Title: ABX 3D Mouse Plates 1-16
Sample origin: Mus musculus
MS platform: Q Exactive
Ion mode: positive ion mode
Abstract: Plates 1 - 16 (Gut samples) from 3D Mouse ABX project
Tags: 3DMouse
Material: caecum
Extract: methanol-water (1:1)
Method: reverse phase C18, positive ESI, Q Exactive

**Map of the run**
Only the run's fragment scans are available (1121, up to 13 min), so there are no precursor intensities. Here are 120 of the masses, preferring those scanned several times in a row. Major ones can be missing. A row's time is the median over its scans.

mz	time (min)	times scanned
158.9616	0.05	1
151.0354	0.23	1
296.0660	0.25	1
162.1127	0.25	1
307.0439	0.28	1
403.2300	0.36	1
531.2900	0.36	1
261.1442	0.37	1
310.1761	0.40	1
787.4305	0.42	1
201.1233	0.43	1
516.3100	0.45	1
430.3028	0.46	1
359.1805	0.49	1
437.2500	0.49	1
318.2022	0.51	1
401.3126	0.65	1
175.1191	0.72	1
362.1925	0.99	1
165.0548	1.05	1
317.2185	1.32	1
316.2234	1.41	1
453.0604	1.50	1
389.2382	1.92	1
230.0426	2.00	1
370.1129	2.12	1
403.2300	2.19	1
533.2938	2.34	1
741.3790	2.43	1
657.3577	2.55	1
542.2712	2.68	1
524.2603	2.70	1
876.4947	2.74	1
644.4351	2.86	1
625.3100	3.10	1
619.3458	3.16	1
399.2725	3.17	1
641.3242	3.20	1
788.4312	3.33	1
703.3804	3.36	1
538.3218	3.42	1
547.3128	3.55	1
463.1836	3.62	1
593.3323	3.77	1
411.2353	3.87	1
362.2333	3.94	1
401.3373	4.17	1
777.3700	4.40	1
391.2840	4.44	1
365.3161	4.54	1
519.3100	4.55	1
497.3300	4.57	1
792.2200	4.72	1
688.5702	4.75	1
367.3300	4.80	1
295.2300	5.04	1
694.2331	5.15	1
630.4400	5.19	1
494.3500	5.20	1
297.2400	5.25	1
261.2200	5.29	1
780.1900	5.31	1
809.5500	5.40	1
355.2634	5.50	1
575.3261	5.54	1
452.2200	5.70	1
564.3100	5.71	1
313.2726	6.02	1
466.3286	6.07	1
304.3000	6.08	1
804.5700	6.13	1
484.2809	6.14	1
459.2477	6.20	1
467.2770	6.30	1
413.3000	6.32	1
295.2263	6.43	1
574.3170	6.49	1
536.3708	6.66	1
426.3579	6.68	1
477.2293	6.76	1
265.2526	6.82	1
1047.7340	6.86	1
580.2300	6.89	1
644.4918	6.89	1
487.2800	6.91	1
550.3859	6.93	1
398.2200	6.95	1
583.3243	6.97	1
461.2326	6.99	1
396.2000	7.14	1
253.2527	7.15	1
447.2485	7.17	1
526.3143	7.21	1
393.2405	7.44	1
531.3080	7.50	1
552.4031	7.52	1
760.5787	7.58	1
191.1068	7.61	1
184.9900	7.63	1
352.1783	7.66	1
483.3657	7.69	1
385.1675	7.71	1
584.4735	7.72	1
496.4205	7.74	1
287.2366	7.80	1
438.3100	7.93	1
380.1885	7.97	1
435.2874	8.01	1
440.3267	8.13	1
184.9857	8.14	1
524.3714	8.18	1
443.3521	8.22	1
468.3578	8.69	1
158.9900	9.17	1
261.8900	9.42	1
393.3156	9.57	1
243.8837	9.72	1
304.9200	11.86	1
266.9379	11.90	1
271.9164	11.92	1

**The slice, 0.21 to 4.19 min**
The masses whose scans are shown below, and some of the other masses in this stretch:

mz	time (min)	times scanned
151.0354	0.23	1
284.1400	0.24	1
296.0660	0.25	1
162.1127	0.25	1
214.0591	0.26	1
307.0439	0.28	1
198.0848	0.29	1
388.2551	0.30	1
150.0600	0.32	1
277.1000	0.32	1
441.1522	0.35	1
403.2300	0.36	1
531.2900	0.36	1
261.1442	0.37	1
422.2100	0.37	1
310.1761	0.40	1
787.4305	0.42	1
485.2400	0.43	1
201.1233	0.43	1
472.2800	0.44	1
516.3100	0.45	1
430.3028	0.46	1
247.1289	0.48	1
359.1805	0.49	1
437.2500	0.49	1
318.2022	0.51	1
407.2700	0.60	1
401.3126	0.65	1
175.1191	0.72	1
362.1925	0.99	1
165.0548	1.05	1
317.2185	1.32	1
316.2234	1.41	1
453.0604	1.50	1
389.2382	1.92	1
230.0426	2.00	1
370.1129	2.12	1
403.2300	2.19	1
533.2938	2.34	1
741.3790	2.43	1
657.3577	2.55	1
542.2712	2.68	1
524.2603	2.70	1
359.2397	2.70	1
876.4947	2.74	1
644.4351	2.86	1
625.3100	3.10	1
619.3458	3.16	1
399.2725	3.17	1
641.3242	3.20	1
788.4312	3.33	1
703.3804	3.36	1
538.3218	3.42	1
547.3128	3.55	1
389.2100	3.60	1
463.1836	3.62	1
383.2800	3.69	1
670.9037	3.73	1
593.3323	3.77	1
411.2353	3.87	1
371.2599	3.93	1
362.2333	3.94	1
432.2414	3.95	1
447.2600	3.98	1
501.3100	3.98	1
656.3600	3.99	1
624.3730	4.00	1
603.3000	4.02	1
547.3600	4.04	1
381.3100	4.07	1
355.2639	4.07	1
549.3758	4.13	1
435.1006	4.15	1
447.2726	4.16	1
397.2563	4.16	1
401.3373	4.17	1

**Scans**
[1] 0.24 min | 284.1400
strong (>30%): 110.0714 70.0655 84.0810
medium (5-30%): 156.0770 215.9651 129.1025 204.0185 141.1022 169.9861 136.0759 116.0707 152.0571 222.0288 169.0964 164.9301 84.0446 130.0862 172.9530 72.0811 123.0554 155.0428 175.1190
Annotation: Fragments with one fitting formula: 136.0759 C8H10NO+, 130.0862 C6H12NO2+, 129.1025 C6H13N2O+, 123.0554 C6H7N2O+, 116.0707 C5H10NO2+, 110.0714 C5H8N3+, 84.0810 C5H10N+, 84.0446 C4H6NO+, 72.0811 C4H10N+, 70.0655 C4H8N+. Possible markers: 110.0714 (histidine immonium), 84.0810 (lysine or pipecolate immonium), 70.0655 (proline immonium).

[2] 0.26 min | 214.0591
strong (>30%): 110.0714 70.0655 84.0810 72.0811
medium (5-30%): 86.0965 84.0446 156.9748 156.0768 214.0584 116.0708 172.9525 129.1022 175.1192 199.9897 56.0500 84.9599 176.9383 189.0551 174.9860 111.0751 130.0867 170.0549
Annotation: Tentatively Citrulline, NC(=O)NCCCC(N)C(=O)O (C6H13N3O3, [M+K]+). Confidence 0.64.
Peaks:
  m/z 214.0584 C6H13KN3O3+ (precursor)
  m/z 156.0768 C6H10N3O2+
  m/z 130.0867 C6H12NO2+
  m/z 129.1022 C6H13N2O+
  m/z 116.0708 C5H10NO2+
  m/z 110.0714 C5H8N3+
  m/z 86.0965 C5H12N+
  m/z 84.0810 C5H10N+
  m/z 84.0446 C4H6NO+
  m/z 72.0811 C4H10N+
  m/z 70.0655 C4H8N+
  m/z 56.0500 C3H6N+
Chance of each structure for C6H13N3O3 [M+K]+:
  Citrulline, NC(=O)NCCCC(N)C(=O)O: 0.64
  other: 0.36

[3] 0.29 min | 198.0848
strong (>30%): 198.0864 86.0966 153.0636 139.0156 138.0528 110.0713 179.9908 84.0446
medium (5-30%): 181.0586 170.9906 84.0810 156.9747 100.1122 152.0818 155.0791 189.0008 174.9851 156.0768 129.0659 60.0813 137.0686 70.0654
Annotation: Comes out with scan 2, and the two masses fit one molecule, C6H13N3O3, as [M+K]+ there and [M+Na]+ here. Tentatively Citrulline, NC(=O)NCCCC(N)C(=O)O (C6H13N3O3, [M+Na]+). Confidence 0.65. Class: Carboxylic acids and derivatives.
Peaks:
  m/z 198.0864 C6H13N3NaO3+ (precursor)
  m/z 181.0586 C6H10N2NaO3+
  m/z 156.0768 C6H10N3O2+
  m/z 155.0791 C5H12N2NaO2+
  m/z 153.0636 C5H10N2NaO2+
  m/z 138.0528 C5H9NNaO2+
  m/z 137.0686 C5H10N2NaO+
  m/z 129.0659 C5H9N2O2+
  m/z 110.0713 C5H8N3+
  m/z 86.0966 C5H12N+
  m/z 84.0810 C5H10N+
  m/z 84.0446 C4H6NO+
  m/z 70.0654 C4H8N+
  m/z 60.0813 C3H10N+
Chance of each structure for C6H13N3O3 [M+Na]+:
  Citrulline, NC(=O)NCCCC(N)C(=O)O: 0.65
  other: 0.35

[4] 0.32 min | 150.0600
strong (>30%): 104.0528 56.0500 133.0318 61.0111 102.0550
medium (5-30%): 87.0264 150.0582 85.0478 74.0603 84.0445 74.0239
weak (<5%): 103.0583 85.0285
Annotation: C5H12NO2S+; most likely C5H11NO2S as [M+H]+. No structure assigned. Confidence 0.86. Class: Carboxylic acids and derivatives.
Peaks:
  m/z 150.0582 C5H12NO2S+ (precursor)
  m/z 133.0318 C5H9O2S+
  m/z 104.0528 C4H10NS+
  m/z 102.0550 C4H8NO2+
  m/z 87.0264 C4H7S+
  m/z 84.0445 C4H6NO+
  m/z 74.0603 C3H8NO+
  m/z 74.0239 C2H4NO2+
  m/z 61.0111 C2H5S+
  m/z 56.0500 C3H6N+
Chance of each structure for C5H11NO2S [M+H]+:
  Methionine, CSCCC(N)C(=O)O: 0.15
  other: 0.85

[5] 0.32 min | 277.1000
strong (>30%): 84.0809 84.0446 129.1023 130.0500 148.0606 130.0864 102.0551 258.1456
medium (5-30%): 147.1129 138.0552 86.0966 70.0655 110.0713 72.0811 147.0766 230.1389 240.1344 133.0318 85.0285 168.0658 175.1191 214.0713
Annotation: C10H17N2O7+; most likely C10H16N2O7 as [M+H]+. No structure assigned. Confidence 0.80.
Peaks:
  m/z 214.0713 C9H12NO5+
  m/z 168.0658 C8H10NO3+
  m/z 148.0606 C5H10NO4+
  m/z 147.1129 C6H15N2O2+
  m/z 147.0766 C5H11N2O3+
  m/z 138.0552 C7H8NO2+
  m/z 130.0864 C6H12NO2+
  m/z 130.0500 C5H8NO3+
  m/z 129.1023 C6H13N2O+
  m/z 102.0551 C4H8NO2+
  m/z 86.0966 C5H12N+
  m/z 85.0285 C4H5O2+
  m/z 84.0809 C5H10N+
  m/z 84.0446 C4H6NO+
  m/z 72.0811 C4H10N+
  m/z 70.0655 C4H8N+

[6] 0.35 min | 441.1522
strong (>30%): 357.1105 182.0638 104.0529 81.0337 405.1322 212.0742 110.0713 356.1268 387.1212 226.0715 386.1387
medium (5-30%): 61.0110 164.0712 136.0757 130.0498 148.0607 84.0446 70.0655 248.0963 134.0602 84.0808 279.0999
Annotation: C16H29N2O10S+; most likely C16H28N2O10S as [M+H]+. No structure assigned. Confidence 0.86.
Peaks:
  m/z 405.1322 C16H25N2O8S+
  m/z 387.1212 C16H23N2O7S+
  m/z 357.1105 C15H21N2O6S+
  m/z 248.0963 C10H18NO4S+
  m/z 226.0715 C10H12NO5+
  m/z 212.0742 C10H14NO2S+
  m/z 182.0638 C9H12NOS+
  m/z 164.0712 C9H10NO2+
  m/z 148.0607 C5H10NO4+
  m/z 136.0757 C8H10NO+
  m/z 134.0602 C8H8NO+
  m/z 130.0498 C5H8NO3+
  m/z 104.0529 C4H10NS+
  m/z 84.0808 C5H10N+
  m/z 84.0446 C4H6NO+
  m/z 81.0337 C5H5O+
  m/z 70.0655 C4H8N+
  m/z 61.0110 C2H5S+
Chance of each structure for C16H28N2O10S [M+H]+:
  CSCCC(NCC(=O)C(O)C(O)C(O)CO)C(=O)NC(CCC(=O)O)C(=O)O (in silico): 0.19
  other: 0.81

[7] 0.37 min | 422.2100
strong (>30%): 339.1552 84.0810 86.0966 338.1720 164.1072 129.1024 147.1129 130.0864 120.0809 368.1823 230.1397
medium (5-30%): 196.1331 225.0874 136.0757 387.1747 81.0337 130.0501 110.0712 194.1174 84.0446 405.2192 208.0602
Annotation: Fragments with one fitting formula: 164.1072 C10H14NO+, 147.1129 C6H15N2O2+, 136.0757 C8H10NO+, 130.0864 C6H12NO2+, 130.0501 C5H8NO3+, 129.1024 C6H13N2O+, 120.0809 C8H10N+, 110.0712 C5H8N3+, 86.0966 C5H12N+, 84.0810 C5H10N+, 84.0446 C4H6NO+, 81.0337 C5H5O+. Possible markers: 136.0757 (tyrosine immonium), 120.0809 (phenylalanine immonium), 110.0712 (histidine immonium).

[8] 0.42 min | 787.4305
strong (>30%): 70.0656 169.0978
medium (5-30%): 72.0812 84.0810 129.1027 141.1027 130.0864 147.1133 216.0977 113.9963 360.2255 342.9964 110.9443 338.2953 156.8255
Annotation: Best ion formula, uncertain: C33H59N10O12+. Confidence 0.81.
Peaks:
  m/z 216.0977 C8H14N3O4+
  m/z 169.0978 C8H13N2O2+
  m/z 147.1133 C6H15N2O2+
  m/z 141.1027 C7H13N2O+
  m/z 130.0864 C6H12NO2+
  m/z 129.1027 C6H13N2O+
  m/z 84.0810 C5H10N+
  m/z 72.0812 C4H10N+
  m/z 70.0656 C4H8N+

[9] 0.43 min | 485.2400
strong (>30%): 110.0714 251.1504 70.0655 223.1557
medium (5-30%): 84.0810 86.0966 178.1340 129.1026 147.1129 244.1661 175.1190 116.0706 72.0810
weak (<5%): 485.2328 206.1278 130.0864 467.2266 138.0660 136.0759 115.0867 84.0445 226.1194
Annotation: Fragments with one fitting formula: 147.1129 C6H15N2O2+, 129.1026 C6H13N2O+, 116.0706 C5H10NO2+, 110.0714 C5H8N3+, 86.0966 C5H12N+, 84.0810 C5H10N+, 72.0810 C4H10N+, 70.0655 C4H8N+. Possible markers: 110.0714 (histidine immonium), 86.0966 (leucine or isoleucine immonium), 84.0810 (lysine or pipecolate immonium). Candidate ion formulas, none certain: C25H33N4O6+ 0.35.

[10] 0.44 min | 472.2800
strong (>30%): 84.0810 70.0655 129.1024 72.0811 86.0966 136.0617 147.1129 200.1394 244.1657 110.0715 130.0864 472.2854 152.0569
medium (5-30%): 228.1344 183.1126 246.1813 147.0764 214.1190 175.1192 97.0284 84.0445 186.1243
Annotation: Fragments with one fitting formula: 147.1129 C6H15N2O2+, 147.0764 C5H11N2O3+, 136.0617 C5H6N5+, 130.0864 C6H12NO2+, 129.1024 C6H13N2O+, 110.0715 C5H8N3+, 97.0284 C5H5O2+, 86.0966 C5H12N+, 84.0810 C5H10N+, 84.0445 C4H6NO+, 72.0811 C4H10N+, 70.0655 C4H8N+. Possible markers: 136.0617 (protonated adenine), 110.0715 (histidine immonium), 86.0966 (leucine or isoleucine immonium).

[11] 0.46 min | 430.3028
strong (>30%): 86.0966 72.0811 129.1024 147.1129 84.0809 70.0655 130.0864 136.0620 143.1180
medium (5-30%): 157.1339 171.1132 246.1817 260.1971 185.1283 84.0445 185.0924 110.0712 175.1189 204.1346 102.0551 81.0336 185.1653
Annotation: [M+H]+ of C20H39N5O5; a weak lead is CCC(C)C(N)C(=O)NC(C(=O)NC(C)C(=O)NC(CCCCN)C(=O)O)C(C)C or something close to it. Confidence 0.52. Class: Polypeptides.
Peaks:
  m/z 260.1971 C12H26N3O3+
  m/z 246.1817 C11H24N3O3+
  m/z 204.1346 C8H18N3O3+
  m/z 185.1653 C10H21N2O+
  m/z 185.1283 C9H17N2O2+
  m/z 185.0924 C8H13N2O3+
  m/z 175.1189 C6H15N4O2+
  m/z 171.1132 C8H15N2O2+
  m/z 157.1339 C8H17N2O+
  m/z 147.1129 C6H15N2O2+
  m/z 143.1180 C7H15N2O+
  m/z 136.0620 C5H6N5+
  m/z 130.0864 C6H12NO2+
  m/z 129.1024 C6H13N2O+
  m/z 110.0712 C5H8N3+
  m/z 102.0551 C4H8NO2+
  m/z 86.0966 C5H12N+
  m/z 84.0809 C5H10N+
  m/z 84.0445 C4H6NO+
  m/z 81.0336 C5H5O+
  m/z 72.0811 C4H10N+
  m/z 70.0655 C4H8N+

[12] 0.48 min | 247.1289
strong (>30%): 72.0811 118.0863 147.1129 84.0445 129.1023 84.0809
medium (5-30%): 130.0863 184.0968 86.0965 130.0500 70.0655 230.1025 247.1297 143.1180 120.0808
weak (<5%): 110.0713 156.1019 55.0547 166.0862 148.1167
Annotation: C10H19N2O5+; most likely C10H18N2O5 as [M+H]+. No structure assigned. Confidence 0.98. Class: Carboxylic acids and derivatives.
Peaks:
  m/z 247.1297 C10H19N2O5+ (precursor)
  m/z 230.1025 C10H16NO5+
  m/z 184.0968 C9H14NO3+
  m/z 156.1019 C8H14NO2+
  m/z 147.1129 C6H15N2O2+
  m/z 143.1180 C7H15N2O+
  m/z 130.0863 C6H12NO2+
  m/z 130.0500 C5H8NO3+
  m/z 129.1023 C6H13N2O+
  m/z 120.0808 C8H10N+
  m/z 118.0863 C5H12NO2+
  m/z 86.0965 C5H12N+
  m/z 84.0809 C5H10N+
  m/z 84.0445 C4H6NO+
  m/z 72.0811 C4H10N+
  m/z 70.0655 C4H8N+
  m/z 55.0547 C4H7+
Chance of each structure for C10H18N2O5 [M+H]+:
  gamma-glutamylvaline, CC(C)C(NC(=O)CCC(N)C(=O)O)C(=O)O: 0.49
  2-amino-5-[[(1S)-1-carboxybutyl]amino]-5-oxopentanoic acid, CCCC(NC(=O)CCC(N)C(=O)O)C(=O)O: 0.09
  H-glu-val-oh, CC(C)C(NC(=O)C(N)CCC(=O)O)C(=O)O: 0.05
  other: 0.37

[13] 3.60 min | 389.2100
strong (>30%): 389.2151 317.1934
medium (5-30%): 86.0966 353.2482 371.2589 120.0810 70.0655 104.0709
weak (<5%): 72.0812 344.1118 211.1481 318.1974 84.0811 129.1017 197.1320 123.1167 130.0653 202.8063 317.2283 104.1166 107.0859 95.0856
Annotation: Fragments with one fitting formula: 120.0810 C8H10N+, 104.0709 C4H10NO2+, 86.0966 C5H12N+, 84.0811 C5H10N+, 72.0812 C4H10N+, 70.0655 C4H8N+. Possible markers: 120.0810 (phenylalanine immonium), 86.0966 (leucine or isoleucine immonium), 70.0655 (proline immonium).

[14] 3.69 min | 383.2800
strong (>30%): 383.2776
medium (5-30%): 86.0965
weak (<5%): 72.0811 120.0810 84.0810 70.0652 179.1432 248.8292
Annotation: Candidate ion formulas, none certain: C23H35N4O+ 0.71. The first would be C23H34N4O as [M+H]+. Assuming C23H35N4O+: fragments: 179.1432 C12H19O+, 120.0810 C8H10N+, 86.0965 C5H12N+, 84.0810 C5H10N+, 72.0811 C4H10N+, 70.0652 C4H8N+.

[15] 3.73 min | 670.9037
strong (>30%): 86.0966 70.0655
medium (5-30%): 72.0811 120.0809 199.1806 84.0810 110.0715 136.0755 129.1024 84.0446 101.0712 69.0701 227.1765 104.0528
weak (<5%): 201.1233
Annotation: Fragments with one fitting formula: 129.1024 C6H13N2O+, 120.0809 C8H10N+, 110.0715 C5H8N3+, 101.0712 C4H9N2O+, 86.0966 C5H12N+, 84.0810 C5H10N+, 84.0446 C4H6NO+, 72.0811 C4H10N+, 70.0655 C4H8N+, 69.0701 C5H9+. Possible markers: 120.0809 (phenylalanine immonium), 86.0966 (leucine or isoleucine immonium), 70.0655 (proline immonium).

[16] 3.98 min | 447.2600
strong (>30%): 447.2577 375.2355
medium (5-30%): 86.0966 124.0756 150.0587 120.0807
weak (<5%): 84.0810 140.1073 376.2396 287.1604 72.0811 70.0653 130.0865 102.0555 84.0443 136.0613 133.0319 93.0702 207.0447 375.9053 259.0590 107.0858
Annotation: Fragments with one fitting formula: 140.1073 C8H14NO+, 130.0865 C6H12NO2+, 124.0756 C7H10NO+, 120.0807 C8H10N+, 102.0555 C4H8NO2+, 86.0966 C5H12N+, 84.0810 C5H10N+, 72.0811 C4H10N+, 70.0653 C4H8N+. Possible markers: 86.0966 (leucine or isoleucine immonium).

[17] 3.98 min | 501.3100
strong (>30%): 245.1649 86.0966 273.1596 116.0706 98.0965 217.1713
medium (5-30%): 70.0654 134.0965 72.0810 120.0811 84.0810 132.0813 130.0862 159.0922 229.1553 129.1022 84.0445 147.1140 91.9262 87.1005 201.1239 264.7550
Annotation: Fragments with one fitting formula: 159.0922 C10H11N2+, 134.0965 C9H12N+, 132.0813 C9H10N+, 130.0862 C6H12NO2+, 129.1022 C6H13N2O+, 120.0811 C8H10N+, 116.0706 C5H10NO2+, 98.0965 C6H12N+, 86.0966 C5H12N+, 84.0810 C5H10N+, 84.0445 C4H6NO+, 72.0810 C4H10N+, 70.0654 C4H8N+. Possible markers: 120.0811 (phenylalanine immonium), 86.0966 (leucine or isoleucine immonium), 70.0654 (proline immonium).

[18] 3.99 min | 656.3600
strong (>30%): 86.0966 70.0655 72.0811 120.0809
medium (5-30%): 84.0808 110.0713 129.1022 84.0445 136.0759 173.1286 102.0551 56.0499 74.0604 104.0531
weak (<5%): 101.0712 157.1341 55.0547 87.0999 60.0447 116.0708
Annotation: Fragments with one fitting formula: 173.1286 C8H17N2O2+, 136.0759 C8H10NO+, 129.1022 C6H13N2O+, 120.0809 C8H10N+, 110.0713 C5H8N3+, 102.0551 C4H8NO2+, 86.0966 C5H12N+, 84.0808 C5H10N+, 84.0445 C4H6NO+, 74.0604 C3H8NO+, 72.0811 C4H10N+, 70.0655 C4H8N+, 56.0499 C3H6N+. Possible markers: 136.0759 (tyrosine immonium), 120.0809 (phenylalanine immonium), 110.0713 (histidine immonium).

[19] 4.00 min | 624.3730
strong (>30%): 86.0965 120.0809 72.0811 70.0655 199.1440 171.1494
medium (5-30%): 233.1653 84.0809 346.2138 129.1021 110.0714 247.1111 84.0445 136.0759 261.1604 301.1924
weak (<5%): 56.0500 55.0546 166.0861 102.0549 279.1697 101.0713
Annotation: C34H50N5O6+; most likely C34H49N5O6 as [M+H]+. No structure assigned. This scan alone may not settle the call. Confidence 0.81.
Peaks:
  m/z 346.2138 C19H28N3O3+
  m/z 301.1924 C18H25N2O2+
  m/z 261.1604 C15H21N2O2+
  m/z 247.1111 C18H15O+
  m/z 233.1653 C14H21N2O+
  m/z 199.1440 C10H19N2O2+
  m/z 171.1494 C9H19N2O+
  m/z 166.0861 C9H12NO2+
  m/z 136.0759 C8H10NO+
  m/z 129.1021 C6H13N2O+
  m/z 120.0809 C8H10N+
  m/z 110.0714 C5H8N3+
  m/z 86.0965 C5H12N+
  m/z 84.0809 C5H10N+
  m/z 84.0445 C4H6NO+
  m/z 72.0811 C4H10N+
  m/z 70.0655 C4H8N+
  m/z 56.0500 C3H6N+
  m/z 55.0546 C4H7+
Chance of each structure for C34H49N5O6 [M+H]+:
  CCC(C)C(NC(=O)C(Cc1ccccc1)NC(=O)C(NC(=O)C(N)C(C)C)C(C)C)C(=O)NC(Cc1ccccc1)C(=O)O (in silico): 0.14
  other: 0.86

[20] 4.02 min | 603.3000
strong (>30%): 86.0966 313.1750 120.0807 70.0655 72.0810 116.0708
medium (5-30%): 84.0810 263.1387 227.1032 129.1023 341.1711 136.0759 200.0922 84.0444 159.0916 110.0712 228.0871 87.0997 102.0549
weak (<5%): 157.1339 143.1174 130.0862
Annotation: Fragments with one fitting formula: 159.0916 C10H11N2+, 136.0759 C8H10NO+, 129.1023 C6H13N2O+, 120.0807 C8H10N+, 116.0708 C5H10NO2+, 110.0712 C5H8N3+, 102.0549 C4H8NO2+, 86.0966 C5H12N+, 84.0810 C5H10N+, 84.0444 C4H6NO+, 72.0810 C4H10N+, 70.0655 C4H8N+. Possible markers: 120.0807 (phenylalanine immonium), 86.0966 (leucine or isoleucine immonium), 84.0810 (lysine or pipecolate immonium).

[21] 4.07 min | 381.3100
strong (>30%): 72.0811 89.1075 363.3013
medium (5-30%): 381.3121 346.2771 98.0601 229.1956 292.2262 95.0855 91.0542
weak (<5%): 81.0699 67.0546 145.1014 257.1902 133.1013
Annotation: C22H41N2O3+; most likely C22H40N2O3 as [M+H]+. No structure assigned. Confidence 0.82.
Peaks:
  m/z 381.3121 C22H41N2O3+ (precursor)
  m/z 363.3013 C22H39N2O2+
  m/z 292.2262 C18H30NO2+
  m/z 98.0601 C5H8NO+
  m/z 95.0855 C7H11+
  m/z 91.0542 C7H7+
  m/z 89.1075 C4H13N2+
  m/z 81.0699 C6H9+
  m/z 72.0811 C4H10N+
Chance of each structure for C22H40N2O3 [M+H]+:
  CCCCCC(O)C=CC1CCC(=O)C1CCCCC(=O)NCCCCN (in silico): 0.11
  other: 0.89

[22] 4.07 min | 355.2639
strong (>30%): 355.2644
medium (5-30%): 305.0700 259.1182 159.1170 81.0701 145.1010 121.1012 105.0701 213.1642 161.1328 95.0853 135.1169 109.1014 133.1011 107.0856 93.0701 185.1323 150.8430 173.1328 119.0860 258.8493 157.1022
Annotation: Best ion formula, uncertain: C24H35O2+. Confidence 0.76.
Peaks:
  m/z 355.2644 C24H35O2+ (precursor)
  m/z 213.1642 C16H21+
  m/z 185.1323 C14H17+
  m/z 173.1328 C13H17+
  m/z 161.1328 C12H17+
  m/z 159.1170 C12H15+
  m/z 157.1022 C12H13+
  m/z 145.1010 C11H13+
  m/z 135.1169 C10H15+
  m/z 133.1011 C10H13+
  m/z 121.1012 C9H13+
  m/z 119.0860 C9H11+
  m/z 109.1014 C8H13+
  m/z 107.0856 C8H11+
  m/z 105.0701 C8H9+
  m/z 95.0853 C7H11+
  m/z 93.0701 C7H9+
  m/z 81.0701 C6H9+

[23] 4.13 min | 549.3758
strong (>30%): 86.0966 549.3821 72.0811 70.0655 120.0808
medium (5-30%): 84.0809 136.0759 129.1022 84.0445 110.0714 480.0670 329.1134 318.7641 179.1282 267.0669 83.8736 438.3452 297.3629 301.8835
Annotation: Fragments with one fitting formula: 136.0759 C8H10NO+, 129.1022 C6H13N2O+, 120.0808 C8H10N+, 110.0714 C5H8N3+, 86.0966 C5H12N+, 84.0809 C5H10N+, 84.0445 C4H6NO+, 72.0811 C4H10N+, 70.0655 C4H8N+. Possible markers: 120.0808 (phenylalanine immonium), 86.0966 (leucine or isoleucine immonium), 84.0809 (lysine or pipecolate immonium).

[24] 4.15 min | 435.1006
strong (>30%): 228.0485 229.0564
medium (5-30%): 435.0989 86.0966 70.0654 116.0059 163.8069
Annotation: Fragments with one fitting formula: 86.0966 C5H12N+, 70.0654 C4H8N+.

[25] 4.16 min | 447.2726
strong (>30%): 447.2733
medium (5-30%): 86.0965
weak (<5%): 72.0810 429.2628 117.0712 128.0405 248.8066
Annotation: Neutral losses: H2O to 429.2628. Fragments with one fitting formula: 86.0965 C5H12N+, 72.0810 C4H10N+. Possible markers: 86.0965 (leucine or isoleucine immonium).

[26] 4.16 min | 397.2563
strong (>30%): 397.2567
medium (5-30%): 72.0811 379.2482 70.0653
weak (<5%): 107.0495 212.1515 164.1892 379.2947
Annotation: Fragments with one fitting formula: 107.0495 C7H7O+, 72.0811 C4H10N+, 70.0653 C4H8N+. Possible markers: 70.0653 (proline immonium).

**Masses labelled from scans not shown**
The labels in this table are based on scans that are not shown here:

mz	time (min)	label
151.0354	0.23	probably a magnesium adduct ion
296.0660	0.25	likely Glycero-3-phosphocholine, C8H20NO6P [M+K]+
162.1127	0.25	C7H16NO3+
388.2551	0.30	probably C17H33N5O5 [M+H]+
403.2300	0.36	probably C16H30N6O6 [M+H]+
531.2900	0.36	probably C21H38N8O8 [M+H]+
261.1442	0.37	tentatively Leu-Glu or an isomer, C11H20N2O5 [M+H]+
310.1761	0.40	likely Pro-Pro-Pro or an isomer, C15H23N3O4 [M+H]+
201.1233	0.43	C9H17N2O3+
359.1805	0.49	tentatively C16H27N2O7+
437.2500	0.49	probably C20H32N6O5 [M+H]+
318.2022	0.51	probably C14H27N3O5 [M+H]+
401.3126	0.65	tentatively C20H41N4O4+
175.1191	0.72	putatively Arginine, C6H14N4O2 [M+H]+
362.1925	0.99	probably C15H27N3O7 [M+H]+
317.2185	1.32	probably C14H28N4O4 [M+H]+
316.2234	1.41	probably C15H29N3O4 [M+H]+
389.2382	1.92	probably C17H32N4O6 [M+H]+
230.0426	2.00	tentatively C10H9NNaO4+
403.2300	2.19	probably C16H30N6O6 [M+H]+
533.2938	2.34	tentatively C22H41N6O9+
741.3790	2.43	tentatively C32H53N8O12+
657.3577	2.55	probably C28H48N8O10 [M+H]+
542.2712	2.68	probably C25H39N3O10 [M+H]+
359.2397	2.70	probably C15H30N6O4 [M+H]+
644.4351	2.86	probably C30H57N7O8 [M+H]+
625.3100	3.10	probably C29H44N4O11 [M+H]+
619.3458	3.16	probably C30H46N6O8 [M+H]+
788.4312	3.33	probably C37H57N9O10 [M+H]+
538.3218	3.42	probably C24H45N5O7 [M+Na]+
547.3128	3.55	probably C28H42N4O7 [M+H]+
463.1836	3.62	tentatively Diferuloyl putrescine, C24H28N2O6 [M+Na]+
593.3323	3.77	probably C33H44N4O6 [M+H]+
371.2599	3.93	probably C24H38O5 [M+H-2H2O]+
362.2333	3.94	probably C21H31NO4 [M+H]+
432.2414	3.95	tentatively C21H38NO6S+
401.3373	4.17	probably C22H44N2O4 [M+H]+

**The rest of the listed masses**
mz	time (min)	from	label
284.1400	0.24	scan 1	unassigned
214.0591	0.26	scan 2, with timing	probably [M+K]+ of the molecule that gives 198.0848 (tentatively Citrulline)
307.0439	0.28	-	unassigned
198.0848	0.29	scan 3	tentatively Citrulline, C6H13N3O3 [M+Na]+
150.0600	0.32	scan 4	probably C5H11NO2S [M+H]+
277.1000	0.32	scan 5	probably C10H16N2O7 [M+H]+
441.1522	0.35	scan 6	probably C16H28N2O10S [M+H]+
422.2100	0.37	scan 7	unassigned
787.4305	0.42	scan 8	tentatively C33H59N10O12+
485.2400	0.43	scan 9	unassigned
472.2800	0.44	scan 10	unassigned
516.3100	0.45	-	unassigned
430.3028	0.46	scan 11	tentatively CCC(C)C(N)C(=O)NC(C(=O)NC(C)C(=O)NC(CCCCN)C(=O)O)C(C)C or an isomer, C20H39N5O5 [M+H]+
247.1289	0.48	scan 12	probably C10H18N2O5 [M+H]+
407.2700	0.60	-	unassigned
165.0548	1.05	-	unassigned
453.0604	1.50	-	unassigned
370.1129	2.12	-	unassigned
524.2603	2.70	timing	probably [M+H-H2O]+ of the molecule that gives 542.2712 (C25H39N3O10)
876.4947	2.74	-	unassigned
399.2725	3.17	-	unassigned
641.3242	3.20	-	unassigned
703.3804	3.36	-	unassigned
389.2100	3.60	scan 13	unassigned
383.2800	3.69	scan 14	unassigned
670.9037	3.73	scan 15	unassigned
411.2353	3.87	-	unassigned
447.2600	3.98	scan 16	unassigned
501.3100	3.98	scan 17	unassigned
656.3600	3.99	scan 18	unassigned
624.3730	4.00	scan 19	probably C34H49N5O6 [M+H]+
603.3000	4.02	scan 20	unassigned
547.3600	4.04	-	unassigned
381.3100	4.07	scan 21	probably C22H40N2O3 [M+H]+
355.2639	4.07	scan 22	tentatively C24H35O2+
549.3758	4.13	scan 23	unassigned
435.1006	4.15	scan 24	unassigned
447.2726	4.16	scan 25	unassigned
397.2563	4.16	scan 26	unassigned

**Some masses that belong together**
- At 0.29 min, 2 masses probably come from one molecule, tentatively Citrulline (C6H13N3O3): 198.0848 [M+Na]+ and 214.0591 [M+K]+.
- At 2.68 min, 2 masses probably come from one molecule, C25H39N3O10: 542.2712 [M+H]+ and 524.2603 [M+H-H2O]+.